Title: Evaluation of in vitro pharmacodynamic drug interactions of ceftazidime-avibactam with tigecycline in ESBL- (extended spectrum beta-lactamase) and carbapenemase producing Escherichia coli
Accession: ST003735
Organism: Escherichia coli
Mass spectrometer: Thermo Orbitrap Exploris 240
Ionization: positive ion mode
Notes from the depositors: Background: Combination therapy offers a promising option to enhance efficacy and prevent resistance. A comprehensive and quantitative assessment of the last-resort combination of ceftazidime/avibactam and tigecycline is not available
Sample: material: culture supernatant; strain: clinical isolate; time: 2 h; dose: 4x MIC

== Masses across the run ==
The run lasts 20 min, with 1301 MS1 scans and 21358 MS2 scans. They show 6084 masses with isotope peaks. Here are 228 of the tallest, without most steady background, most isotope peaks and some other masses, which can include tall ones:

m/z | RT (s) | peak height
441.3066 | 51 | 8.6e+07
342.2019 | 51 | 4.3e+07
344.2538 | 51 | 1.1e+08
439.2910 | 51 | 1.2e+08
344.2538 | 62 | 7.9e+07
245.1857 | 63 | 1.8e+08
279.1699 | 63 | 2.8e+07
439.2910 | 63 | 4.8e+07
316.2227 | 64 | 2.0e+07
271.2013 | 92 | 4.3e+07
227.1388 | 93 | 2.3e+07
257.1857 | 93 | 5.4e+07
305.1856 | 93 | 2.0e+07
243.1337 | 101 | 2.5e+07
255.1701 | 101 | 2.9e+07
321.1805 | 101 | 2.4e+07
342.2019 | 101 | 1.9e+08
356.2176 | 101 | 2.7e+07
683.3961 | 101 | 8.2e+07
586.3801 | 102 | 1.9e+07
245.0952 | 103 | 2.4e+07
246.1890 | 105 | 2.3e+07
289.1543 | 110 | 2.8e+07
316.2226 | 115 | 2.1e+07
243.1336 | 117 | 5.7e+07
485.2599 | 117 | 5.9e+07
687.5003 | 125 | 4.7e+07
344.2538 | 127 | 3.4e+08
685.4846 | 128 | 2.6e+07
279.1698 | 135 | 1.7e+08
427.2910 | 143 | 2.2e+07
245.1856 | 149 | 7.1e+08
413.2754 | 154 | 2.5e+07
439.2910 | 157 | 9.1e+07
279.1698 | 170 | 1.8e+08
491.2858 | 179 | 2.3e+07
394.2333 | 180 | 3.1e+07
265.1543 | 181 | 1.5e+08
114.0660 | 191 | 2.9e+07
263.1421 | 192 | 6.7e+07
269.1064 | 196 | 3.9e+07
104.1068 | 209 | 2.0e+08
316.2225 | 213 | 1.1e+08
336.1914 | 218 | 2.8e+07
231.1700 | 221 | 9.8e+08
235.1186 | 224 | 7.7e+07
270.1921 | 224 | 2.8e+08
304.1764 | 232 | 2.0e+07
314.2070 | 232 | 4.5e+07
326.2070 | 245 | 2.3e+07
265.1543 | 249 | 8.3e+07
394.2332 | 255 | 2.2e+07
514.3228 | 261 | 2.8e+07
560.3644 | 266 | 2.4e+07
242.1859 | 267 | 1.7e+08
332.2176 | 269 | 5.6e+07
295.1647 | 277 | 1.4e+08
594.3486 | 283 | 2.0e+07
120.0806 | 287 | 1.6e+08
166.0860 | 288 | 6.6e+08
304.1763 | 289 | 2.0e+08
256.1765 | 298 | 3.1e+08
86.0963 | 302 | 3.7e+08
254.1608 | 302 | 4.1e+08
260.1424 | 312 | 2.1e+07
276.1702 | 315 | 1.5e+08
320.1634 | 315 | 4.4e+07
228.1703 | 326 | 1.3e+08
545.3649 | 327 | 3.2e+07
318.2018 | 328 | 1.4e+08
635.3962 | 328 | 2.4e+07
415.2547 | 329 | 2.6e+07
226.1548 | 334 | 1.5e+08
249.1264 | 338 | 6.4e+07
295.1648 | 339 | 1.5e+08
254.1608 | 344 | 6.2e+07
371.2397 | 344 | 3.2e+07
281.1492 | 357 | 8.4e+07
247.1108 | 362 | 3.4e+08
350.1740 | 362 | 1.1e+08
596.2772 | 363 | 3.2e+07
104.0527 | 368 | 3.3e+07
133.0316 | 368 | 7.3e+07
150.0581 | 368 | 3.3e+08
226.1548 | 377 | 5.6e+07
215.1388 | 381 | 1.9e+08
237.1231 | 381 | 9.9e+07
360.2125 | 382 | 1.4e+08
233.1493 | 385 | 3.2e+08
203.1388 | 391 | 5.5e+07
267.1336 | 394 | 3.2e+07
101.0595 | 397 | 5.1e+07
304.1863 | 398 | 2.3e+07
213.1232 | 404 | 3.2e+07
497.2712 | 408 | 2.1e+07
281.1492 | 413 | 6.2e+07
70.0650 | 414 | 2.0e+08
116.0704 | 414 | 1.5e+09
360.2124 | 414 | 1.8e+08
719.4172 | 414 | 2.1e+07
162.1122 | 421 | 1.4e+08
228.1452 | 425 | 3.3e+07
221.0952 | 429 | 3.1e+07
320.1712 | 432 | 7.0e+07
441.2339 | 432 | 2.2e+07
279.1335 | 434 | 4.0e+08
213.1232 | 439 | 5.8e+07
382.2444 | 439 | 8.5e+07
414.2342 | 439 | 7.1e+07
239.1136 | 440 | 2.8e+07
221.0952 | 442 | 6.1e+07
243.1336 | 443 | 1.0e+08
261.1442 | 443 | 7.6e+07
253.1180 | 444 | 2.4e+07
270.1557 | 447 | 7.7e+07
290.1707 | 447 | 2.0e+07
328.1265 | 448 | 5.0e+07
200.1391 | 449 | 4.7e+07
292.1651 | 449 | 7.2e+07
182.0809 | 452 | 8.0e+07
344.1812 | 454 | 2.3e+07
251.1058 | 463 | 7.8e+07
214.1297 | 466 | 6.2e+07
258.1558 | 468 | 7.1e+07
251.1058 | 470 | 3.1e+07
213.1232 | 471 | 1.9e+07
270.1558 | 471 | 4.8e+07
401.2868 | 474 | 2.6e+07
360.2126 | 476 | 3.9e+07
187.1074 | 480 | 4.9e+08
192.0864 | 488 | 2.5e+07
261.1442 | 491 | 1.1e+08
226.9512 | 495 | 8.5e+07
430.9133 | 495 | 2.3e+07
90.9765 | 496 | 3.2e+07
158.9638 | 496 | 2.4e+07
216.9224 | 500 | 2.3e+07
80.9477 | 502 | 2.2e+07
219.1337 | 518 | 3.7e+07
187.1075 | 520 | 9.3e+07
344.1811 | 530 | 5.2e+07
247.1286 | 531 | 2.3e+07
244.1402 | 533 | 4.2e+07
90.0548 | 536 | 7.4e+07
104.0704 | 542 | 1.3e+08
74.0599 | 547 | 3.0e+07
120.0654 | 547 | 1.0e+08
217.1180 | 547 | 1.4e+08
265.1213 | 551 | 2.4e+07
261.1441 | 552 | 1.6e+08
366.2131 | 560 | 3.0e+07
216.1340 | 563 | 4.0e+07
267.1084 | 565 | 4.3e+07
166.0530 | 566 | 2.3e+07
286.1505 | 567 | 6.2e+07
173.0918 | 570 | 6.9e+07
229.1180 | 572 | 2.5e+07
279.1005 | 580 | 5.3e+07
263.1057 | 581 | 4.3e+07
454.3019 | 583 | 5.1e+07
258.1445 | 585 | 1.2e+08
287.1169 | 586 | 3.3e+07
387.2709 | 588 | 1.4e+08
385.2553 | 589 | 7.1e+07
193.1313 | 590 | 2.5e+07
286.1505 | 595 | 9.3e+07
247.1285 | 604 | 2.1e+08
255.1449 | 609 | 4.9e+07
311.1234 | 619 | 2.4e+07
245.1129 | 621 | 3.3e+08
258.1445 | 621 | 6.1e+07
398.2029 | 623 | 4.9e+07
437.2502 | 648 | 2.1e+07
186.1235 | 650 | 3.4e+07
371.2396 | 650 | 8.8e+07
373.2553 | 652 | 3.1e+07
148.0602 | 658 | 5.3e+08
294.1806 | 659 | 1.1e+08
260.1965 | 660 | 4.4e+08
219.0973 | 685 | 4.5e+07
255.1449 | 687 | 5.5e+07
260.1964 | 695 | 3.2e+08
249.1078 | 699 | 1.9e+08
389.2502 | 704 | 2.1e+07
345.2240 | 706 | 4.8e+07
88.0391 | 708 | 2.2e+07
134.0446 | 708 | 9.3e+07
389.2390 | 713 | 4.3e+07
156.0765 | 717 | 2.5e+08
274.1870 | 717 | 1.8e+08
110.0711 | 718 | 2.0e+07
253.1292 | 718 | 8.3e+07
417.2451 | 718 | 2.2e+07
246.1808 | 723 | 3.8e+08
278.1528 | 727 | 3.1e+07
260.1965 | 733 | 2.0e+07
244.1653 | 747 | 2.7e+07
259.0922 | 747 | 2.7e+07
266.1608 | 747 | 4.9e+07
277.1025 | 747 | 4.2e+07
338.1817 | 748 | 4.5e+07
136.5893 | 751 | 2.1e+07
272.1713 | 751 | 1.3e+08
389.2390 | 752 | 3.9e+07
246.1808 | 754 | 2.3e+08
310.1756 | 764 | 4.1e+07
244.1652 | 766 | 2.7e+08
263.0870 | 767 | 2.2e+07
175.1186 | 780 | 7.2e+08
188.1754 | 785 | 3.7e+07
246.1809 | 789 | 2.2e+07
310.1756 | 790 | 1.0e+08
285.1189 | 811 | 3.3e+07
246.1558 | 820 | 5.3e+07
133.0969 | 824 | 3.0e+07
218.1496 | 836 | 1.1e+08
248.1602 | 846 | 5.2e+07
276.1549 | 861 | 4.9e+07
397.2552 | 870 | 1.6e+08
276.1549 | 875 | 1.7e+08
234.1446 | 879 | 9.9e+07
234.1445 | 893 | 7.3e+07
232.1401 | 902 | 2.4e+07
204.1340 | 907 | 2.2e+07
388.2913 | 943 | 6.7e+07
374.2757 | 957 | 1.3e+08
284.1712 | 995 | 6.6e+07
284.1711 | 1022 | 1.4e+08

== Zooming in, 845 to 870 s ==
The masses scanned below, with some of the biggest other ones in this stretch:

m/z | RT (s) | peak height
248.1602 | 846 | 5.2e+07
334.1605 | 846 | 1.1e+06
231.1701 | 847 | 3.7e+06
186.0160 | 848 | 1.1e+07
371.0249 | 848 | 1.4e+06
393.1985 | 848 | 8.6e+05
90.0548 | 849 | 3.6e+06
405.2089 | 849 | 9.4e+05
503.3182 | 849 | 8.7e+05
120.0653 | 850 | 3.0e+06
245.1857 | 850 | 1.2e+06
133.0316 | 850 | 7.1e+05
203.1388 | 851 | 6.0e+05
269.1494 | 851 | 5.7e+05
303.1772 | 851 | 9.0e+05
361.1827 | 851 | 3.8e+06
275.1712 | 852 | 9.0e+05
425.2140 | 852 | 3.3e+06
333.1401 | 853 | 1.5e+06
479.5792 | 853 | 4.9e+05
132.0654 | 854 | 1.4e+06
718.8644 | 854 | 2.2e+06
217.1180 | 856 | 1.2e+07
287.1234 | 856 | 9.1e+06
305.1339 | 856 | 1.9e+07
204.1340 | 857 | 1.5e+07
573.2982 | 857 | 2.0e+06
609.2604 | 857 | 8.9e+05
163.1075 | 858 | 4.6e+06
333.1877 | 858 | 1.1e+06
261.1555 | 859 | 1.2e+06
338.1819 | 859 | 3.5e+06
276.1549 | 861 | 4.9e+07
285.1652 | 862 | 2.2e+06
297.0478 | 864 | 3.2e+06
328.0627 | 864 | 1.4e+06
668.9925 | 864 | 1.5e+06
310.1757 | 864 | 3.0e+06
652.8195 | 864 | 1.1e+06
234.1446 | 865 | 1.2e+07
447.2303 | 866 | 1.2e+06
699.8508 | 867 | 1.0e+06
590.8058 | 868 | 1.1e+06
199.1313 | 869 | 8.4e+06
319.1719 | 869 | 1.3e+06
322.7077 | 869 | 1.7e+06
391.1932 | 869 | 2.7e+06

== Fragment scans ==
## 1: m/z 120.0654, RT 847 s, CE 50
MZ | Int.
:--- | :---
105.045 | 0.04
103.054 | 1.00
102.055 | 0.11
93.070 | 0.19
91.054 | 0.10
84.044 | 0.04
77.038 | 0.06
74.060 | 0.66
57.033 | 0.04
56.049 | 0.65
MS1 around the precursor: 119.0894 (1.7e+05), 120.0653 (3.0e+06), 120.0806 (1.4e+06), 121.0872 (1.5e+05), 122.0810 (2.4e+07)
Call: Composition C4H10NO3+; not identified further. Class: Carboxylic acids and derivatives.
Assigned peaks: 102.055: C4H8NO2+ (loss of H2O) | 74.060: C3H8NO+ (loss of CH2O2) | 56.049: C3H6N+ (loss of CH2O2 + H2O)

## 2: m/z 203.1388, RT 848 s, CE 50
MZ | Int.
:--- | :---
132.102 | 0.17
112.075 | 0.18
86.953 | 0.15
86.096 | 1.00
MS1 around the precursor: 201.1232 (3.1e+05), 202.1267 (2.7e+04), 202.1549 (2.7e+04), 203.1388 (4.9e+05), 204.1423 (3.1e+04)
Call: Ion C9H19N2O3+, likely [M+H]+ of C9H18N2O3; structure open. Class: Carboxylic acids and derivatives.
Assigned peaks: 132.102: C6H14NO2+ (loss of C3H5NO) | 112.075: C6H10NO+ (loss of C3H9NO2) | 86.096: C5H12N+

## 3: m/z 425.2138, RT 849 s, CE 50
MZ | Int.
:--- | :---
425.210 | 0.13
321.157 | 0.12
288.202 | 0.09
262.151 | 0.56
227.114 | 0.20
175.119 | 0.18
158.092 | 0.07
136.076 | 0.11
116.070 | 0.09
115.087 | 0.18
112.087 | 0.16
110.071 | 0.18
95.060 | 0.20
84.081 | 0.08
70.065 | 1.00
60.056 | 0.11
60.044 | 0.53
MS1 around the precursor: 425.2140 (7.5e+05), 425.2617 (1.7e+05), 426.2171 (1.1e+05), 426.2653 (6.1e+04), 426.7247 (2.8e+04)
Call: Tentatively Ser-Arg-Tyr, NC(N)=NCCCC(NC(=O)C(N)CO)C(=O)NC(Cc1ccc(O)cc1)C(=O)O or a related isomer (C18H28N6O6, [M+H]+). Class: Polypeptides.
Assigned peaks: 425.210: C18H29N6O6+ precursor | 288.202: C12H26N5O3+ | 262.151: C9H20N5O4+ | 227.114: C9H15N4O3+ | 175.119: C6H15N4O2+ | 158.092: C6H12N3O2+ | 136.076: C8H10NO+ | 116.070: C5H10NO2+ | 115.087: C5H11N2O+ | 112.087: C5H10N3+ | 110.071: C5H8N3+ | 95.060: C5H7N2+ | 84.081: C5H10N+ | 70.065: C4H8N+ | 60.044: C2H6NO+
Candidates for C18H28N6O6 [M+H]+, with the chance of each: Ser-Arg-Tyr, NC(N)=NCCCC(NC(=O)C(N)CO)C(=O)NC(Cc1ccc(O)cc1)C(=O)O: 0.36 | other: 0.64

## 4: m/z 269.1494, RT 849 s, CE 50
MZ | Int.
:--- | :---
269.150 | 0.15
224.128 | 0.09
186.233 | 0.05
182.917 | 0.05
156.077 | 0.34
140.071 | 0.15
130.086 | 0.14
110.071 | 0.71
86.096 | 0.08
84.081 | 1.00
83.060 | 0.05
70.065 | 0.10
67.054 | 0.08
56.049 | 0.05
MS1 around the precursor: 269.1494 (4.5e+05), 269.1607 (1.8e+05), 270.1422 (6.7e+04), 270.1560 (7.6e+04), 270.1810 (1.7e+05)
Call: Best ion formula, uncertain: C13H21N2O4+. Class: Carboxylic acids and derivatives.
Assigned peaks: 269.150: C13H21N2O4+ precursor | 224.128: C12H18NO3+ (loss of CH3NO) | 140.071: C7H10NO2+ | 130.086: C6H12NO2+ | 86.096: C5H12N+ | 84.081: C5H10N+ | 83.060: C4H7N2+ | 70.065: C4H8N+ | 67.054: C5H7+ | 56.049: C3H6N+

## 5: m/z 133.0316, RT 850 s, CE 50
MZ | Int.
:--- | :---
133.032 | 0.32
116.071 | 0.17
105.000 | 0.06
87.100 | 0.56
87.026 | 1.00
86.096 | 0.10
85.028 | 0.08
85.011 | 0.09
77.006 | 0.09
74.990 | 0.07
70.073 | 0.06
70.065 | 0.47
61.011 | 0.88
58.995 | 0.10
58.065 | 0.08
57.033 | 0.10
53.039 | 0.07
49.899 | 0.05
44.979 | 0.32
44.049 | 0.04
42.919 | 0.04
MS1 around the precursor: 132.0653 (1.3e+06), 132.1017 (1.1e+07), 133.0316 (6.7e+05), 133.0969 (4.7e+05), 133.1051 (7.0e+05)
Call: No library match. Formula: undetermined. Mass differences fit CH2O2 to 87.026. Fragments with one fitting formula: 85.028 C4H5O2+, 57.033 C3H5O+, 53.039 C4H5+. The spectrum may be mixed.

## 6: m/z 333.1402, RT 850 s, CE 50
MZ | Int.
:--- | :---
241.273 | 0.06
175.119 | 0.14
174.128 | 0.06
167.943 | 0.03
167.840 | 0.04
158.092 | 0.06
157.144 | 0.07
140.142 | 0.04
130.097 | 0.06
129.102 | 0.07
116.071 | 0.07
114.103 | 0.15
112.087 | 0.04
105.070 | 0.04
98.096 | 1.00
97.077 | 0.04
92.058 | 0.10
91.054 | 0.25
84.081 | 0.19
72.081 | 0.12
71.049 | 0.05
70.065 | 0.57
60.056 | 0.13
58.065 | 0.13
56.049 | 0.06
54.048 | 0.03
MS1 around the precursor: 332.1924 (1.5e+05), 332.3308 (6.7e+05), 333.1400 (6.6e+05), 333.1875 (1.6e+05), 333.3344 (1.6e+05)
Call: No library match. Ranked ion formulas (unconfirmed): C12H21N4O7+, score 0.90. The first would be C12H20N4O7 as [M+H]+. Assuming C12H21N4O7+: assigned product ions: 175.119 C6H15N4O2+, 158.092 C6H12N3O2+, 157.144 C7H17N4+, 140.142 C9H18N+, 130.097 C5H12N3O+, 129.102 C6H13N2O+, 116.071 C5H10NO2+, 114.103 C5H12N3+, 112.087 C5H10N3+, 105.070 C8H9+, 98.096 C6H12N+, 91.054 C7H7+, 84.081 C5H10N+, 72.081 C4H10N+, 71.049 C4H7O+, 70.065 C4H8N+, 58.065 C3H8N+, 56.049 C3H6N+.

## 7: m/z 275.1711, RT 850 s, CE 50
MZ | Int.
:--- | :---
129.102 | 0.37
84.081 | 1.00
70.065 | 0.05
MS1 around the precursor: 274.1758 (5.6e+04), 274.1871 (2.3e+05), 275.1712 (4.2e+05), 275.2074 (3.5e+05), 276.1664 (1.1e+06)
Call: Tentatively Lys-Gln, NCCCCC(N)C(=O)NC(CCC(N)=O)C(=O)O or a related isomer (C11H22N4O4, [M+H]+). Class: Carboxylic acids and derivatives.
Assigned peaks: 129.102: C6H13N2O+ | 84.081: C5H10N+ | 70.065: C4H8N+

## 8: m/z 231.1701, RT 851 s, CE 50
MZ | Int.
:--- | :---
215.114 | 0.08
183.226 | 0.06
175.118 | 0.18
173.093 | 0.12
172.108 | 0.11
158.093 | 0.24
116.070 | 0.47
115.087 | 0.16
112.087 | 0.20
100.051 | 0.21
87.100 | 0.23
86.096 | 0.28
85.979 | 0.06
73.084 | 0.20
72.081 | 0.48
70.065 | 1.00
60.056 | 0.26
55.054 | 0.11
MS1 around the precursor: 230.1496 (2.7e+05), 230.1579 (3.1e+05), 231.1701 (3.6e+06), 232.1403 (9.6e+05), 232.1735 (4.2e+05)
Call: Ion C11H23N2O3+, likely [M+H]+ of C11H22N2O3; structure open. Class: Carboxylic acids and derivatives.
Assigned peaks: 116.070: C5H10NO2+ | 115.087: C5H11N2O+ | 86.096: C5H12N+ | 72.081: C4H10N+ | 70.065: C4H8N+ | 55.054: C4H7+

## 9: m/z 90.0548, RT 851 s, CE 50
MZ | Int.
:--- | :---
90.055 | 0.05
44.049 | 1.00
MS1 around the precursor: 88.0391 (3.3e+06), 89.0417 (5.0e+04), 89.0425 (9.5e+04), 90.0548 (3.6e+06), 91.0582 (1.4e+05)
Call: Composition C3H8NO2+; not identified further. A better scan would help confirm this.
Assigned peaks: 90.055: C3H8NO2+ precursor | 44.049: C2H6N+ (loss of CH2O2)
Candidates for C3H7NO2 [M+H]+, with the chance of each: Alanine, CC(N)C(=O)O: 0.31 | Sarcosine, CNCC(=O)O: 0.03 | other: 0.66

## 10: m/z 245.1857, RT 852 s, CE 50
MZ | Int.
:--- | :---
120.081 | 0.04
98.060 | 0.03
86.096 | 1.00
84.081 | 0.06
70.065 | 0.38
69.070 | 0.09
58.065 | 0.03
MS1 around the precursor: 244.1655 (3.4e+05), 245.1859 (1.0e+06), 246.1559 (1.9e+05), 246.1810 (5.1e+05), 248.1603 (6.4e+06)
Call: Tentatively H-Leu-Ile-OH, CCC(C)C(NC(=O)C(N)CC(C)C)C(=O)O or a related isomer (C12H24N2O3, [M+H]+). Class: Carboxylic acids and derivatives.
Assigned peaks: 86.096: C5H12N+ | 84.081: C5H10N+ | 70.065: C4H8N+ | 69.070: C5H9+

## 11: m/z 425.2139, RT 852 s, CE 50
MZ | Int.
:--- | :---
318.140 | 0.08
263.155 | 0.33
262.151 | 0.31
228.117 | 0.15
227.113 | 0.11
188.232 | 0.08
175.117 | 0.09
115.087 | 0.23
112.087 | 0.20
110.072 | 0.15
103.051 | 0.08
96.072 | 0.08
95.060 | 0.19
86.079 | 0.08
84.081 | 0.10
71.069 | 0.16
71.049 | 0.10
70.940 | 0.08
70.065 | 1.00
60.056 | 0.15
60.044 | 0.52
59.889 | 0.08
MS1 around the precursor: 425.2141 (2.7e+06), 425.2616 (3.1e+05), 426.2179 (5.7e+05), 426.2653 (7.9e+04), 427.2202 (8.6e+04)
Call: Tentatively Ser-Arg-Tyr, NC(N)=NCCCC(NC(=O)C(N)CO)C(=O)NC(Cc1ccc(O)cc1)C(=O)O or a related isomer (C18H28N6O6, [M+H]+). Class: Polypeptides.
Assigned peaks: 318.140: C11H20N5O6+ | 262.151: C9H20N5O4+ | 227.113: C9H15N4O3+ | 115.087: C5H11N2O+ | 112.087: C5H10N3+ | 110.072: C5H8N3+ | 103.051: C3H7N2O2+ | 95.060: C5H7N2+ | 84.081: C5H10N+ | 71.049: C4H7O+ | 70.065: C4H8N+ | 60.044: C2H6NO+
Candidates for C18H28N6O6 [M+H]+, with the chance of each: Ser-Arg-Tyr, NC(N)=NCCCC(NC(=O)C(N)CO)C(=O)NC(Cc1ccc(O)cc1)C(=O)O: 0.41 | other: 0.59

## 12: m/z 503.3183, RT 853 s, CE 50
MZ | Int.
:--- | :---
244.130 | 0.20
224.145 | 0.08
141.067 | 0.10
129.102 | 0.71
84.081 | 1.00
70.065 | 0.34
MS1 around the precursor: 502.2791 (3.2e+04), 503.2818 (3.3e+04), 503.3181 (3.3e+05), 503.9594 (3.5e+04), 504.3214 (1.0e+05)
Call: Composition C22H43N6O7+; not identified further. Class: Polypeptides. A better scan would help confirm this.
Assigned peaks: 129.102: C6H13N2O+ | 84.081: C5H10N+ | 70.065: C4H8N+

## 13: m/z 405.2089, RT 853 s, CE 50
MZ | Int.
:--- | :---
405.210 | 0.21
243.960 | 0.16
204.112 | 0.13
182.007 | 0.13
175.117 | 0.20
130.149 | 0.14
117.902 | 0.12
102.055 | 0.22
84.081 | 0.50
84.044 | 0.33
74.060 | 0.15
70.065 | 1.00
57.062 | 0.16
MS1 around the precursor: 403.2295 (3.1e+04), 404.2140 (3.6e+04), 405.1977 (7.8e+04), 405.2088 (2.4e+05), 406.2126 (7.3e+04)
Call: Tentatively Arg-Thr-Glu, CC(O)C(NC(=O)C(N)CCCN=C(N)N)C(=O)NC(CCC(=O)O)C(=O)O or a related isomer (C15H28N6O7, [M+H]+).
Assigned peaks: 405.210: C15H29N6O7+ precursor | 204.112: C11H14N3O+ | 102.055: C4H8NO2+ | 84.081: C5H10N+ | 84.044: C4H6NO+ | 74.060: C3H8NO+ | 70.065: C4H8N+

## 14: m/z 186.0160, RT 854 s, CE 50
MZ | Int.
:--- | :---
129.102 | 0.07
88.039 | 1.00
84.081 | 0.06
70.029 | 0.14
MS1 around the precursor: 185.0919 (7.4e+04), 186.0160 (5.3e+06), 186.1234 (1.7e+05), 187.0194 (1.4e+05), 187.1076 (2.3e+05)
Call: Likely O-phosphoserine, NC(COP(=O)(O)O)C(=O)O (C3H8NO6P, [M+H]+).
Assigned peaks: 88.039: C3H6NO2+ (loss of H3PO4) | 70.029: C3H4NO+
Candidates for C3H8NO6P [M+H]+, with the chance of each: O-phosphoserine, NC(COP(=O)(O)O)C(=O)O: 0.84 | other: 0.16

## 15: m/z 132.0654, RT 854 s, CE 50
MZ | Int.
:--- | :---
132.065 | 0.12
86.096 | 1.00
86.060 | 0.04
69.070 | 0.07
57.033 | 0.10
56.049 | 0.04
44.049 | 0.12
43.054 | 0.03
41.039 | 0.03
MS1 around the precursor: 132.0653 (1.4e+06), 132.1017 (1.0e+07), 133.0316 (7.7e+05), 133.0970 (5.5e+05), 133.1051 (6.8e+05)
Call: Composition C5H10NO3+; not identified further. Much of the strong signal is not assigned to this ion. The spectrum may be mixed.

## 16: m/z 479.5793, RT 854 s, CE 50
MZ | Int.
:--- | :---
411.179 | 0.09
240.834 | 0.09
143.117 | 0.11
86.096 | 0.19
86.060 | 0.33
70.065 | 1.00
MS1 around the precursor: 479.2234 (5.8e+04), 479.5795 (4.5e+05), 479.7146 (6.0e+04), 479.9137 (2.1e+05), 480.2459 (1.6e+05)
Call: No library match. Formula: undetermined. Fragments with one fitting formula: 143.117 C7H15N2O+, 86.096 C5H12N+, 86.060 C4H8NO+, 70.065 C4H8N+. Commonly read as 86.096 (leucine or isoleucine immonium), 70.065 (proline immonium), though other structures fit.

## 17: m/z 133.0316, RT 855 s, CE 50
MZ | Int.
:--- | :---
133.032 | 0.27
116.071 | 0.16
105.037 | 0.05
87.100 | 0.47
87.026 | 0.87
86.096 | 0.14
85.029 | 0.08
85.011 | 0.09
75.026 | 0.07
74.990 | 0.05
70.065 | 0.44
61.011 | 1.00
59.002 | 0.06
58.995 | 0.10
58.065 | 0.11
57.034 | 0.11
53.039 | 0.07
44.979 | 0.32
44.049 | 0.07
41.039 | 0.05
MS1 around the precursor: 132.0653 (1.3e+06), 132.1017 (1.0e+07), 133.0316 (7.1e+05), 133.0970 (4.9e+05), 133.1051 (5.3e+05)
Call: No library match. Formula: undetermined. Mass differences fit CH2O2 to 87.026. Fragments with one fitting formula: 85.029 C4H5O2+, 57.034 C3H5O+, 53.039 C4H5+. The spectrum may be mixed.

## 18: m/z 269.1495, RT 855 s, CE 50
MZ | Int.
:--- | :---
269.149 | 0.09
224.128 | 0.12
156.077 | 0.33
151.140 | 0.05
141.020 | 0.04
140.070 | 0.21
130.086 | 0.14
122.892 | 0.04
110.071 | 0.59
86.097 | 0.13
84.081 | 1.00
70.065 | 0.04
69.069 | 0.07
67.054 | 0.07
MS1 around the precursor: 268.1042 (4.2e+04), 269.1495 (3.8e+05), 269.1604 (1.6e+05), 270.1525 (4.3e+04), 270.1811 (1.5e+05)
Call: Best ion formula, uncertain: C13H21N2O4+. Class: Carboxylic acids and derivatives.
Assigned peaks: 269.149: C13H21N2O4+ precursor | 224.128: C12H18NO3+ (loss of CH3NO) | 140.070: C7H10NO2+ | 130.086: C6H12NO2+ | 86.097: C5H12N+ | 84.081: C5H10N+ | 70.065: C4H8N+ | 69.069: C5H9+ | 67.054: C5H7+

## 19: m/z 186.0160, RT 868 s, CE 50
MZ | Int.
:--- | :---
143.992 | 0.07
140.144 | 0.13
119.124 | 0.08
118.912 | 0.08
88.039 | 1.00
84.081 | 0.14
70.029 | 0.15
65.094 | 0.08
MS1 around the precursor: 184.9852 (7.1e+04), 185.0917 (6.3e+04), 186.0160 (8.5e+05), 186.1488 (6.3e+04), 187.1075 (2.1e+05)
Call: [M+H]+ of C3H8NO6P; best candidate, uncertain: O-phosphoserine, NC(COP(=O)(O)O)C(=O)O. A better scan would help confirm this.
Assigned peaks: 88.039: C3H6NO2+ (loss of H3PO4) | 70.029: C3H4NO+
Candidates for C3H8NO6P [M+H]+, with the chance of each: O-phosphoserine, NC(COP(=O)(O)O)C(=O)O: 0.62 | other: 0.38

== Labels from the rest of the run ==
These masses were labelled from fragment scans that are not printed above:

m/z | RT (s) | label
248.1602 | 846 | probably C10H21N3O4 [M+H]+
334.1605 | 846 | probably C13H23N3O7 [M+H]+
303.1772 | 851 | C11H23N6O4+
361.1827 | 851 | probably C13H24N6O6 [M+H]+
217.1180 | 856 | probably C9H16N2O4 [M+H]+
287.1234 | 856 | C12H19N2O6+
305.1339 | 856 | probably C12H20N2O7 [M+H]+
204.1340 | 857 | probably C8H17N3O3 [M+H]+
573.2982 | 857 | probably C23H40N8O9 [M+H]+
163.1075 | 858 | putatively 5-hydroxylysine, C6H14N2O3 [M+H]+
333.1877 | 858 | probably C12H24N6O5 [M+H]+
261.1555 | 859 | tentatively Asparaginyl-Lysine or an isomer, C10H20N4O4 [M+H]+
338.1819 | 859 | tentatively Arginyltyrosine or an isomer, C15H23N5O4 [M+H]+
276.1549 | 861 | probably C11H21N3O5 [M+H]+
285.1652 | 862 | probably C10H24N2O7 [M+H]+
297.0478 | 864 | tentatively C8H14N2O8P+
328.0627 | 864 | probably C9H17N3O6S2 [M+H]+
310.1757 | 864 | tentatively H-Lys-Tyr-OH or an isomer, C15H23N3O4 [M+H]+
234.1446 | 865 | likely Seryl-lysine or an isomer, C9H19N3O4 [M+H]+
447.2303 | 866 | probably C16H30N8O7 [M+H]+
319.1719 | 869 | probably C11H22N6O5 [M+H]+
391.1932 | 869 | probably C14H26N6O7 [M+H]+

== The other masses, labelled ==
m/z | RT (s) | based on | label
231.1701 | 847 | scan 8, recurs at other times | probably C11H22N2O3 [M+H]+ (perhaps background, or a peak's tail)
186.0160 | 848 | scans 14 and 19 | likely O-phosphoserine, C3H8NO6P [M+H]+
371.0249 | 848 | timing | probably [2M+H]+ of the molecule that gives 186.0160 (likely O-phosphoserine)
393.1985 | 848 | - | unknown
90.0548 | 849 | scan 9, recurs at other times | probably C3H8NO2+ (perhaps background, or a peak's tail)
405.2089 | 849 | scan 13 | tentatively Arg-Thr-Glu or an isomer, C15H28N6O7 [M+H]+
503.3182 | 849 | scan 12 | probably C22H43N6O7+
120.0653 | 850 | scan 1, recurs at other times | C4H10NO3+ (perhaps background, or a peak's tail)
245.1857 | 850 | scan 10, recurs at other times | tentatively H-Leu-Ile-OH or an isomer, C12H24N2O3 [M+H]+ (perhaps background, or a peak's tail)
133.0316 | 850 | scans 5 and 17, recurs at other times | unknown (perhaps background, or a peak's tail)
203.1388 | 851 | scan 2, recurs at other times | probably C9H18N2O3 [M+H]+ (perhaps background, or a peak's tail)
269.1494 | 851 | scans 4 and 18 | tentatively C13H21N2O4+
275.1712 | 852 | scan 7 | tentatively Lys-Gln or an isomer, C11H22N4O4 [M+H]+
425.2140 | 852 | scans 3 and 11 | tentatively Ser-Arg-Tyr or an isomer, C18H28N6O6 [M+H]+
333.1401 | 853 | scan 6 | unknown
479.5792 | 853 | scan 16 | unknown
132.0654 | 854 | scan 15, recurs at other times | probably C5H10NO3+ (the spectrum may be mixed) (perhaps background, or a peak's tail)
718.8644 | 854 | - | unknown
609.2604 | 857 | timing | probably [2M+H]+ of the molecule that gives 305.1339 (C12H20N2O7)
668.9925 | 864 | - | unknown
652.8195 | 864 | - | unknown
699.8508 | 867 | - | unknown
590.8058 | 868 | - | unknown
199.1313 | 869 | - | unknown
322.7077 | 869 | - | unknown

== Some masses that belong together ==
- At 848 s, 2 masses probably come from one molecule, likely O-phosphoserine (C3H8NO6P): 186.0160 [M+H]+ and 371.0249 [2M+H]+.
- At 856 s, 2 masses probably come from one molecule, C12H20N2O7: 305.1339 [M+H]+ and 609.2604 [2M+H]+.